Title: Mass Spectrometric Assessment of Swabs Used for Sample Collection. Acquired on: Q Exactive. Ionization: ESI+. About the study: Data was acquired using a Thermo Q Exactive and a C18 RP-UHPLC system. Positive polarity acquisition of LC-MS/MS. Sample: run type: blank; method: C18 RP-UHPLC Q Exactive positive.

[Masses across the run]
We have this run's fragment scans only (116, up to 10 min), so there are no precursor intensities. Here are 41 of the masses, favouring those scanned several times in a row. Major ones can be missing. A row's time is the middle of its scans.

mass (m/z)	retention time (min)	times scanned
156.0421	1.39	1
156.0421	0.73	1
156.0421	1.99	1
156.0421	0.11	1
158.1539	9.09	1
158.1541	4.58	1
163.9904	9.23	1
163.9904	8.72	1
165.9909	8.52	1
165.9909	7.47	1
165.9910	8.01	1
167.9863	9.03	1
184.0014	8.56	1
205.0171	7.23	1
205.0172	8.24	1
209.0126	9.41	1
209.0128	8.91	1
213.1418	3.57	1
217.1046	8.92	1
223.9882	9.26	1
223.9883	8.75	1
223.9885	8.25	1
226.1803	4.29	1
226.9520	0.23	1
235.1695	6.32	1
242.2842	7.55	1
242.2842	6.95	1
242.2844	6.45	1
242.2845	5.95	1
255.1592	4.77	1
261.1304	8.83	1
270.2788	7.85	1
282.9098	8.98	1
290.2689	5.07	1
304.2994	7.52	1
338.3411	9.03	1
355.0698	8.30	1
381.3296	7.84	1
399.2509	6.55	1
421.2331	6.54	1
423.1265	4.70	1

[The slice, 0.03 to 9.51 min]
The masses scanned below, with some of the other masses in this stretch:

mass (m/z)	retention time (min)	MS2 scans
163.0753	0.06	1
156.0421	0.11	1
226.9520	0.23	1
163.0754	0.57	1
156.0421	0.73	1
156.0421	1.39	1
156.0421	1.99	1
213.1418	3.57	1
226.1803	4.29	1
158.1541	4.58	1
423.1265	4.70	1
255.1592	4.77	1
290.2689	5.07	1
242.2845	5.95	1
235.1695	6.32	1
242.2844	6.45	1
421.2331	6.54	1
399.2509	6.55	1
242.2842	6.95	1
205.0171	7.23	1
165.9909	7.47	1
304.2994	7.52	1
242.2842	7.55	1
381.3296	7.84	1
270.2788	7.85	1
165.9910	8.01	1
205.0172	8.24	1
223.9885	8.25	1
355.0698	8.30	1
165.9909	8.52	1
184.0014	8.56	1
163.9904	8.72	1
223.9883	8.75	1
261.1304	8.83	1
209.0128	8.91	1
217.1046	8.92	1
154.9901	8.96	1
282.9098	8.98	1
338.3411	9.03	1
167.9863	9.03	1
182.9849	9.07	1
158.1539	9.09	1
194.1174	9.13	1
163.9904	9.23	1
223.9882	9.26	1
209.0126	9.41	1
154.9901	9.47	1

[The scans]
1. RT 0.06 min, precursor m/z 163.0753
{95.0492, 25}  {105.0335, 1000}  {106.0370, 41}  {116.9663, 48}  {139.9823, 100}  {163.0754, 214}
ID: Composition C10H11O2+; not identified further.
Chance of each structure for C10H10O2 [M+H]+:
  48% Allyl benzoate, C=CCOC(=O)c1ccccc1
  17% Benzoylacetone, CC(=O)CC(=O)c1ccccc1
  35% something else
Peaks:
  163.0754: C10H11O2+ (precursor)
  105.0335: C7H5O+ (loss of C3H6O)

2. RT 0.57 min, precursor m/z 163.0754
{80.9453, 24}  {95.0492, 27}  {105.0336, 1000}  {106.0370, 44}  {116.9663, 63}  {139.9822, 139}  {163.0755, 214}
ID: Composition C10H11O2+; not identified further.
Chance of each structure for C10H10O2 [M+H]+:
  48% Allyl benzoate, C=CCOC(=O)c1ccccc1
  17% Benzoylacetone, CC(=O)CC(=O)c1ccccc1
  35% something else
Peaks:
  163.0755: C10H11O2+ (precursor)
  105.0336: C7H5O+ (loss of C3H6O)

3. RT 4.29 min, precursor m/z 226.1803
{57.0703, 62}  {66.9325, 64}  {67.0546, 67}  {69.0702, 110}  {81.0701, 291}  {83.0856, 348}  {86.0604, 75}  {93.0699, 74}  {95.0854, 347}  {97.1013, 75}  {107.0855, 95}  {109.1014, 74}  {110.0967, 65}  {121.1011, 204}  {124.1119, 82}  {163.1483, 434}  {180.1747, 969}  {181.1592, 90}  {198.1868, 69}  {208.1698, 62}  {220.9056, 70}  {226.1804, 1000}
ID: Composition C13H24NO2+; not identified further.
Peaks:
  226.1804: C13H24NO2+ (precursor)
  208.1698: C13H22NO+ (loss of H2O)
  181.1592: C12H21O+ (loss of CH3NO)
  180.1747: C12H22N+ (loss of CH2O2)
  163.1483: C12H19+ (loss of CH5NO2)
  124.1119: C8H14N+
  121.1011: C9H13+
  110.0967: C7H12N+
  109.1014: C8H13+
  107.0855: C8H11+
  97.1013: C7H13+
  95.0854: C7H11+
  93.0699: C7H9+
  86.0604: C4H8NO+
  83.0856: C6H11+
  81.0701: C6H9+
  69.0702: C5H9+
  67.0546: C5H7+
  57.0703: C4H9+

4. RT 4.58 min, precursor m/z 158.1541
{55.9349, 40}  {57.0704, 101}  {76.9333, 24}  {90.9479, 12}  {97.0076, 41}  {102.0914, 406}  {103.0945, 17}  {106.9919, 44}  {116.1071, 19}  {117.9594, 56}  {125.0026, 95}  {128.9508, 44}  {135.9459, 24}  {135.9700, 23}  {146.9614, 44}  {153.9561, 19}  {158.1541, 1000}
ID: C9H20NO+; most likely C9H19NO as [M+H]+. No structure assigned.
Peaks:
  158.1541: C9H20NO+ (precursor)
  116.1071: C6H14NO+ (loss of C3H6)
  102.0914: C5H12NO+ (loss of C4H8)
  57.0704: C4H9+

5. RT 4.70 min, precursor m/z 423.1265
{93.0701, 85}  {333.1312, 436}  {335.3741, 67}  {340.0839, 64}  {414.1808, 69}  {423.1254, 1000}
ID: Composition C18H24NaO10+; not identified further.
Chance of each structure for C18H24O10 [M+Na]+:
  9% CC(=O)OC(CC(C)OC(=O)C(=O)O)CC(CC1CC=CC(=O)O1)OC(C)=O (in silico)
  4% CC(=O)OC(C)CC(CC(CC1CC=CC(=O)O1)OC(C)=O)OC(=O)C(=O)O (in silico)
  87% something else
Peaks:
  423.1254: C18H24NaO10+ (precursor)
  333.1312: C16H22NaO6+ (loss of C2H2O4)
  93.0701: C7H9+

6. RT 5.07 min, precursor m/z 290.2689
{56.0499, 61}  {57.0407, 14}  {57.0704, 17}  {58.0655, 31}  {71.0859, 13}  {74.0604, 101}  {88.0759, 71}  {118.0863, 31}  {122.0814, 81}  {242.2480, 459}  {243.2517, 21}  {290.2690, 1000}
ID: C16H36NO3+; most likely C16H35NO3 as [M+H]+. No structure assigned. Likely class: Organonitrogen compounds.
Chance of each structure for C16H35NO3 [M+H]+:
  49% N,N-bis(2-hydroxyethyl)dodecan-1-amine oxide, CCCCCCCCCCCC[N+]([O-])(CCO)CCO
  51% something else
Peaks:
  290.2690: C16H36NO3+ (precursor)
  242.2480: C15H32NO+ (loss of CH4O2)
  122.0814: C4H12NO3+
  118.0863: C5H12NO2+
  88.0759: C4H10NO+
  74.0604: C3H8NO+
  58.0655: C3H8N+
  56.0499: C3H6N+

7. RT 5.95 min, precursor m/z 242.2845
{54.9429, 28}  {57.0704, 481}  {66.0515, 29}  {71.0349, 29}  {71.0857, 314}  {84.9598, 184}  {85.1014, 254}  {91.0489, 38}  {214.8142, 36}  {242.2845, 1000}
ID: Composition C16H36N+; not identified further.
Peaks:
  242.2845: C16H36N+ (precursor)
  85.1014: C6H13+
  71.0857: C5H11+
  57.0704: C4H9+

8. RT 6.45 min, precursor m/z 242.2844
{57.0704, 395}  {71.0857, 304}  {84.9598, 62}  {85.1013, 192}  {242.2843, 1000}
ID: Composition C16H36N+; not identified further.
Peaks:
  242.2843: C16H36N+ (precursor)
  85.1013: C6H13+
  71.0857: C5H11+
  57.0704: C4H9+

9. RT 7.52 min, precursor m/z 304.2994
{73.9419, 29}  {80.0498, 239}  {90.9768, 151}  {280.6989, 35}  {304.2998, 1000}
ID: Composition C21H38N+; not identified further. Likely class: Pyridines and derivatives.
Peaks:
  304.2998: C21H38N+ (precursor)
  80.0498: C5H6N+

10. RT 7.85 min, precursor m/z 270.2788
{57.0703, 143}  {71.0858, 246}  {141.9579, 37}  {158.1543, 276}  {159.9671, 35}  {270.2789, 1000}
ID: C17H36NO+; most likely C17H35NO as [M+H]+. No structure assigned.
Chance of each structure for C17H35NO [M+H]+:
  28% N,N-bis(2-ethylhexyl)formamide, CCCCC(CC)CN(C=O)CC(CC)CCCC
  6% N,N-dioctylformamide, CCCCCCCCN(C=O)CCCCCCCC
  4% N-octylnonanamide, CCCCCCCCNC(=O)CCCCCCCC
  62% something else
Peaks:
  270.2789: C17H36NO+ (precursor)
  158.1543: C9H20NO+
  71.0858: C5H11+
  57.0703: C4H9+

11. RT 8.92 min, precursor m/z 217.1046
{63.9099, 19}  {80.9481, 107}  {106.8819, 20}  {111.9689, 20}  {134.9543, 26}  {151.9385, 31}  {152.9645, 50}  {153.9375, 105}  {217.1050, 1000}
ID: Likely inorganic or metal-containing ion. A better scan would help confirm this.

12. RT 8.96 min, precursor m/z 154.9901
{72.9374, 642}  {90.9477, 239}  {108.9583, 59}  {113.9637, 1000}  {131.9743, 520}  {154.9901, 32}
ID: Likely inorganic or metal-containing ion.

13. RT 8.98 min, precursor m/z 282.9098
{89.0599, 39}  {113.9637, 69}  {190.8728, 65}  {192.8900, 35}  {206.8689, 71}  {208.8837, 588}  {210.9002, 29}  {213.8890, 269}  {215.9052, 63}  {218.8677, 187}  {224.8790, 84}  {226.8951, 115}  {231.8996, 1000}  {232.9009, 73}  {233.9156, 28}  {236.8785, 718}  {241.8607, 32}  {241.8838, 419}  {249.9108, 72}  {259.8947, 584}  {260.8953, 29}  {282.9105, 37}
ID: Likely inorganic or metal-containing ion.

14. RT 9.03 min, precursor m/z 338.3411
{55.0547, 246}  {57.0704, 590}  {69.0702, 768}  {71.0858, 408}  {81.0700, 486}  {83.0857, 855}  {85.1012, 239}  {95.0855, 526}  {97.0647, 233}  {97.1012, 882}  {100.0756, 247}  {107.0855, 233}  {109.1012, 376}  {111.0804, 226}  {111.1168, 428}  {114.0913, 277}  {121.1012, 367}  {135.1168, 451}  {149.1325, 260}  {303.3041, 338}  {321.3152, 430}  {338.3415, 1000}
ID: C22H44NO+; most likely C22H43NO as [M+H]+. No structure assigned. Likely class: Fatty Acyls.
Peaks:
  338.3415: C22H44NO+ (precursor)
  321.3152: C22H41O+ (loss of NH3)
  303.3041: C22H39+ (loss of H2O + NH3)
  149.1325: C11H17+
  135.1168: C10H15+
  121.1012: C9H13+
  114.0913: C6H12NO+
  111.1168: C8H15+
  111.0804: C7H11O+
  109.1012: C8H13+
  107.0855: C8H11+
  100.0756: C5H10NO+
  97.1012: C7H13+
  97.0647: C6H9O+
  95.0855: C7H11+
  85.1012: C6H13+
  83.0857: C6H11+
  81.0700: C6H9+
  71.0858: C5H11+
  69.0702: C5H9+
  57.0704: C4H9+
  55.0547: C4H7+

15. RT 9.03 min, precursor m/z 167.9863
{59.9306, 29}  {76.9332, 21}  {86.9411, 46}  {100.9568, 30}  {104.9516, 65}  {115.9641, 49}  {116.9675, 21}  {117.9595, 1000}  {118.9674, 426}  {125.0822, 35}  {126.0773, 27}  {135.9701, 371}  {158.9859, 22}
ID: Likely inorganic or metal-containing ion.

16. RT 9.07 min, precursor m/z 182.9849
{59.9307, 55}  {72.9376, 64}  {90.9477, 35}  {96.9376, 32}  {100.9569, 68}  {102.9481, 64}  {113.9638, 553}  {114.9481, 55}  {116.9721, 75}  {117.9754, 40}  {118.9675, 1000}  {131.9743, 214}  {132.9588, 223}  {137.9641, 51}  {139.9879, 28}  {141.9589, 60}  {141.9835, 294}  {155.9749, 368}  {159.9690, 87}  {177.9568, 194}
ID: Likely inorganic or metal-containing ion.

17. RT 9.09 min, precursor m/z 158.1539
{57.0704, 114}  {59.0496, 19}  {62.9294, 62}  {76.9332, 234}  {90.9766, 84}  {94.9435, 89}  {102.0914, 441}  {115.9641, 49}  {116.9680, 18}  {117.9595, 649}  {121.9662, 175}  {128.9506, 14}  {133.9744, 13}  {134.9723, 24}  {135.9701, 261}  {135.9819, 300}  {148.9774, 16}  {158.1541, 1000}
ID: C9H20NO+; most likely C9H19NO as [M+H]+. No structure assigned. Much of the strong signal is not assigned to this ion.

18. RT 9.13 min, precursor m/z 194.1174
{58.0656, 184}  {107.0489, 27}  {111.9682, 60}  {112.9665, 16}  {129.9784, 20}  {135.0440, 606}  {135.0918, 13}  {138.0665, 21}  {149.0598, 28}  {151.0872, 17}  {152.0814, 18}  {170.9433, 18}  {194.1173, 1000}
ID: [M]+ of C11H16NO2; a weak lead is (4-carboxyphenyl)methyl-trimethylazanium, C[N+](C)(C)Cc1ccc(C(=O)O)cc1 or something close to it.
Chance of each structure for C11H16NO2 [M]+:
  48% (4-carboxyphenyl)methyl-trimethylazanium, C[N+](C)(C)Cc1ccc(C(=O)O)cc1
  6% (3-carboxyphenyl)methyl-trimethylazanium, C[N+](C)(C)Cc1cccc(C(=O)O)c1
  46% something else
Peaks:
  194.1173: C11H16NO2+ (precursor)
  149.0598: C9H9O2+ (loss of C2H7N)
  135.0440: C8H7O2+ (loss of C3H9N)
  107.0489: C7H7O+ (loss of C4H9NO)
  58.0656: C3H8N+

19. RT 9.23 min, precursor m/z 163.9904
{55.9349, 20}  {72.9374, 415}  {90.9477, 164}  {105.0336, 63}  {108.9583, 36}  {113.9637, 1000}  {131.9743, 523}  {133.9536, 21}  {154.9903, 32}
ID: Likely inorganic or metal-containing ion.

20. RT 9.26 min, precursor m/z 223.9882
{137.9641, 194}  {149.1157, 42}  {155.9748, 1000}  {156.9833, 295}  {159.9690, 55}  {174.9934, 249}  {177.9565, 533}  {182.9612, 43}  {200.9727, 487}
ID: Likely inorganic or metal-containing ion.

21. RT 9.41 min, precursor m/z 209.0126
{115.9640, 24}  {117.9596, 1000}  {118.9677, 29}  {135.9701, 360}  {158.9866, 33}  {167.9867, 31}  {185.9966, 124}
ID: Likely inorganic or metal-containing ion.

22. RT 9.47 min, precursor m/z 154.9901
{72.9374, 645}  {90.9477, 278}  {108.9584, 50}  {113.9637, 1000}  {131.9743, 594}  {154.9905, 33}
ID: Likely inorganic or metal-containing ion.

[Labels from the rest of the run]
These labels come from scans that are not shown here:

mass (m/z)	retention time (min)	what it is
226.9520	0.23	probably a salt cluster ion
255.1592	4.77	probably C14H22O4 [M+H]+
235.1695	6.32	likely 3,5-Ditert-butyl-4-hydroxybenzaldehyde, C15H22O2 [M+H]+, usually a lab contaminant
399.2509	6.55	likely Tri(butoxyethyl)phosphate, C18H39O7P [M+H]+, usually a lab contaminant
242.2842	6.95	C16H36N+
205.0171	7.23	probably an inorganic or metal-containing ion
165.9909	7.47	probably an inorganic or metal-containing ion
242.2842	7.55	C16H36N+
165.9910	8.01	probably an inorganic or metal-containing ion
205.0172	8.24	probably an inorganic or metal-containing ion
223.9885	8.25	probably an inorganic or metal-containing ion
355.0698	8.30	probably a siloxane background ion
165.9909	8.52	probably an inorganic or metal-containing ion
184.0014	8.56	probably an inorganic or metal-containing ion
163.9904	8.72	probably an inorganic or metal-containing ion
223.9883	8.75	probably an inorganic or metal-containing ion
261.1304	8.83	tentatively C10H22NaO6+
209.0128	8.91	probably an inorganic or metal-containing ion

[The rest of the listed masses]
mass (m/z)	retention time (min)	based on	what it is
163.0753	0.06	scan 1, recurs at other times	C10H11O2+ (perhaps background, or a peak's tail)
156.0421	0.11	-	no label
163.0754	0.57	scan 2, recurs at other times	C10H11O2+ (perhaps background, or a peak's tail)
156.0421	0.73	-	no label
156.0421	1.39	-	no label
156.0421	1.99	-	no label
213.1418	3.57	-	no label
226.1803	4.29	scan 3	C13H24NO2+
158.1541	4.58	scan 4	probably C9H19NO [M+H]+
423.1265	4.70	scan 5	C18H24NaO10+
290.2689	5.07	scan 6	probably C16H35NO3 [M+H]+
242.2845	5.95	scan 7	C16H36N+
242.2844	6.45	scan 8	C16H36N+
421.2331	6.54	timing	probably [M+Na]+ of the molecule that gives 399.2509 (likely Tri(butoxyethyl)phosphate), usually a lab contaminant
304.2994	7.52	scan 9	C21H38N+
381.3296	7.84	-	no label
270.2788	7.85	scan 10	probably C17H35NO [M+H]+
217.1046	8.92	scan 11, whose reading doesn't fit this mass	no label
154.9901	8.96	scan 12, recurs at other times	probably an inorganic or metal-containing ion (perhaps background, or a peak's tail)
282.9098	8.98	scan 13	probably an inorganic or metal-containing ion
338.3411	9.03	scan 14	probably C22H43NO [M+H]+
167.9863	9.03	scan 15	probably an inorganic or metal-containing ion
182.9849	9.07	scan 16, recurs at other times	probably an inorganic or metal-containing ion (perhaps background, or a peak's tail)
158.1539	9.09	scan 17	probably C9H19NO [M+H]+ (the spectrum may be mixed)
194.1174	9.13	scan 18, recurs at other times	tentatively (4-carboxyphenyl)methyl-trimethylazanium or an isomer, C11H16NO2 [M]+, usually a lab contaminant (perhaps background, or a peak's tail)
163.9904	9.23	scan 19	probably an inorganic or metal-containing ion
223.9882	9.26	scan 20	probably an inorganic or metal-containing ion
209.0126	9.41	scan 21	probably an inorganic or metal-containing ion
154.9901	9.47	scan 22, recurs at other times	probably an inorganic or metal-containing ion (perhaps background, or a peak's tail)

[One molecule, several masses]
- At 6.55 min, 2 masses probably come from one molecule, likely Tri(butoxyethyl)phosphate (C18H39O7P), usually a lab contaminant: 399.2509 [M+H]+ and 421.2331 [M+Na]+.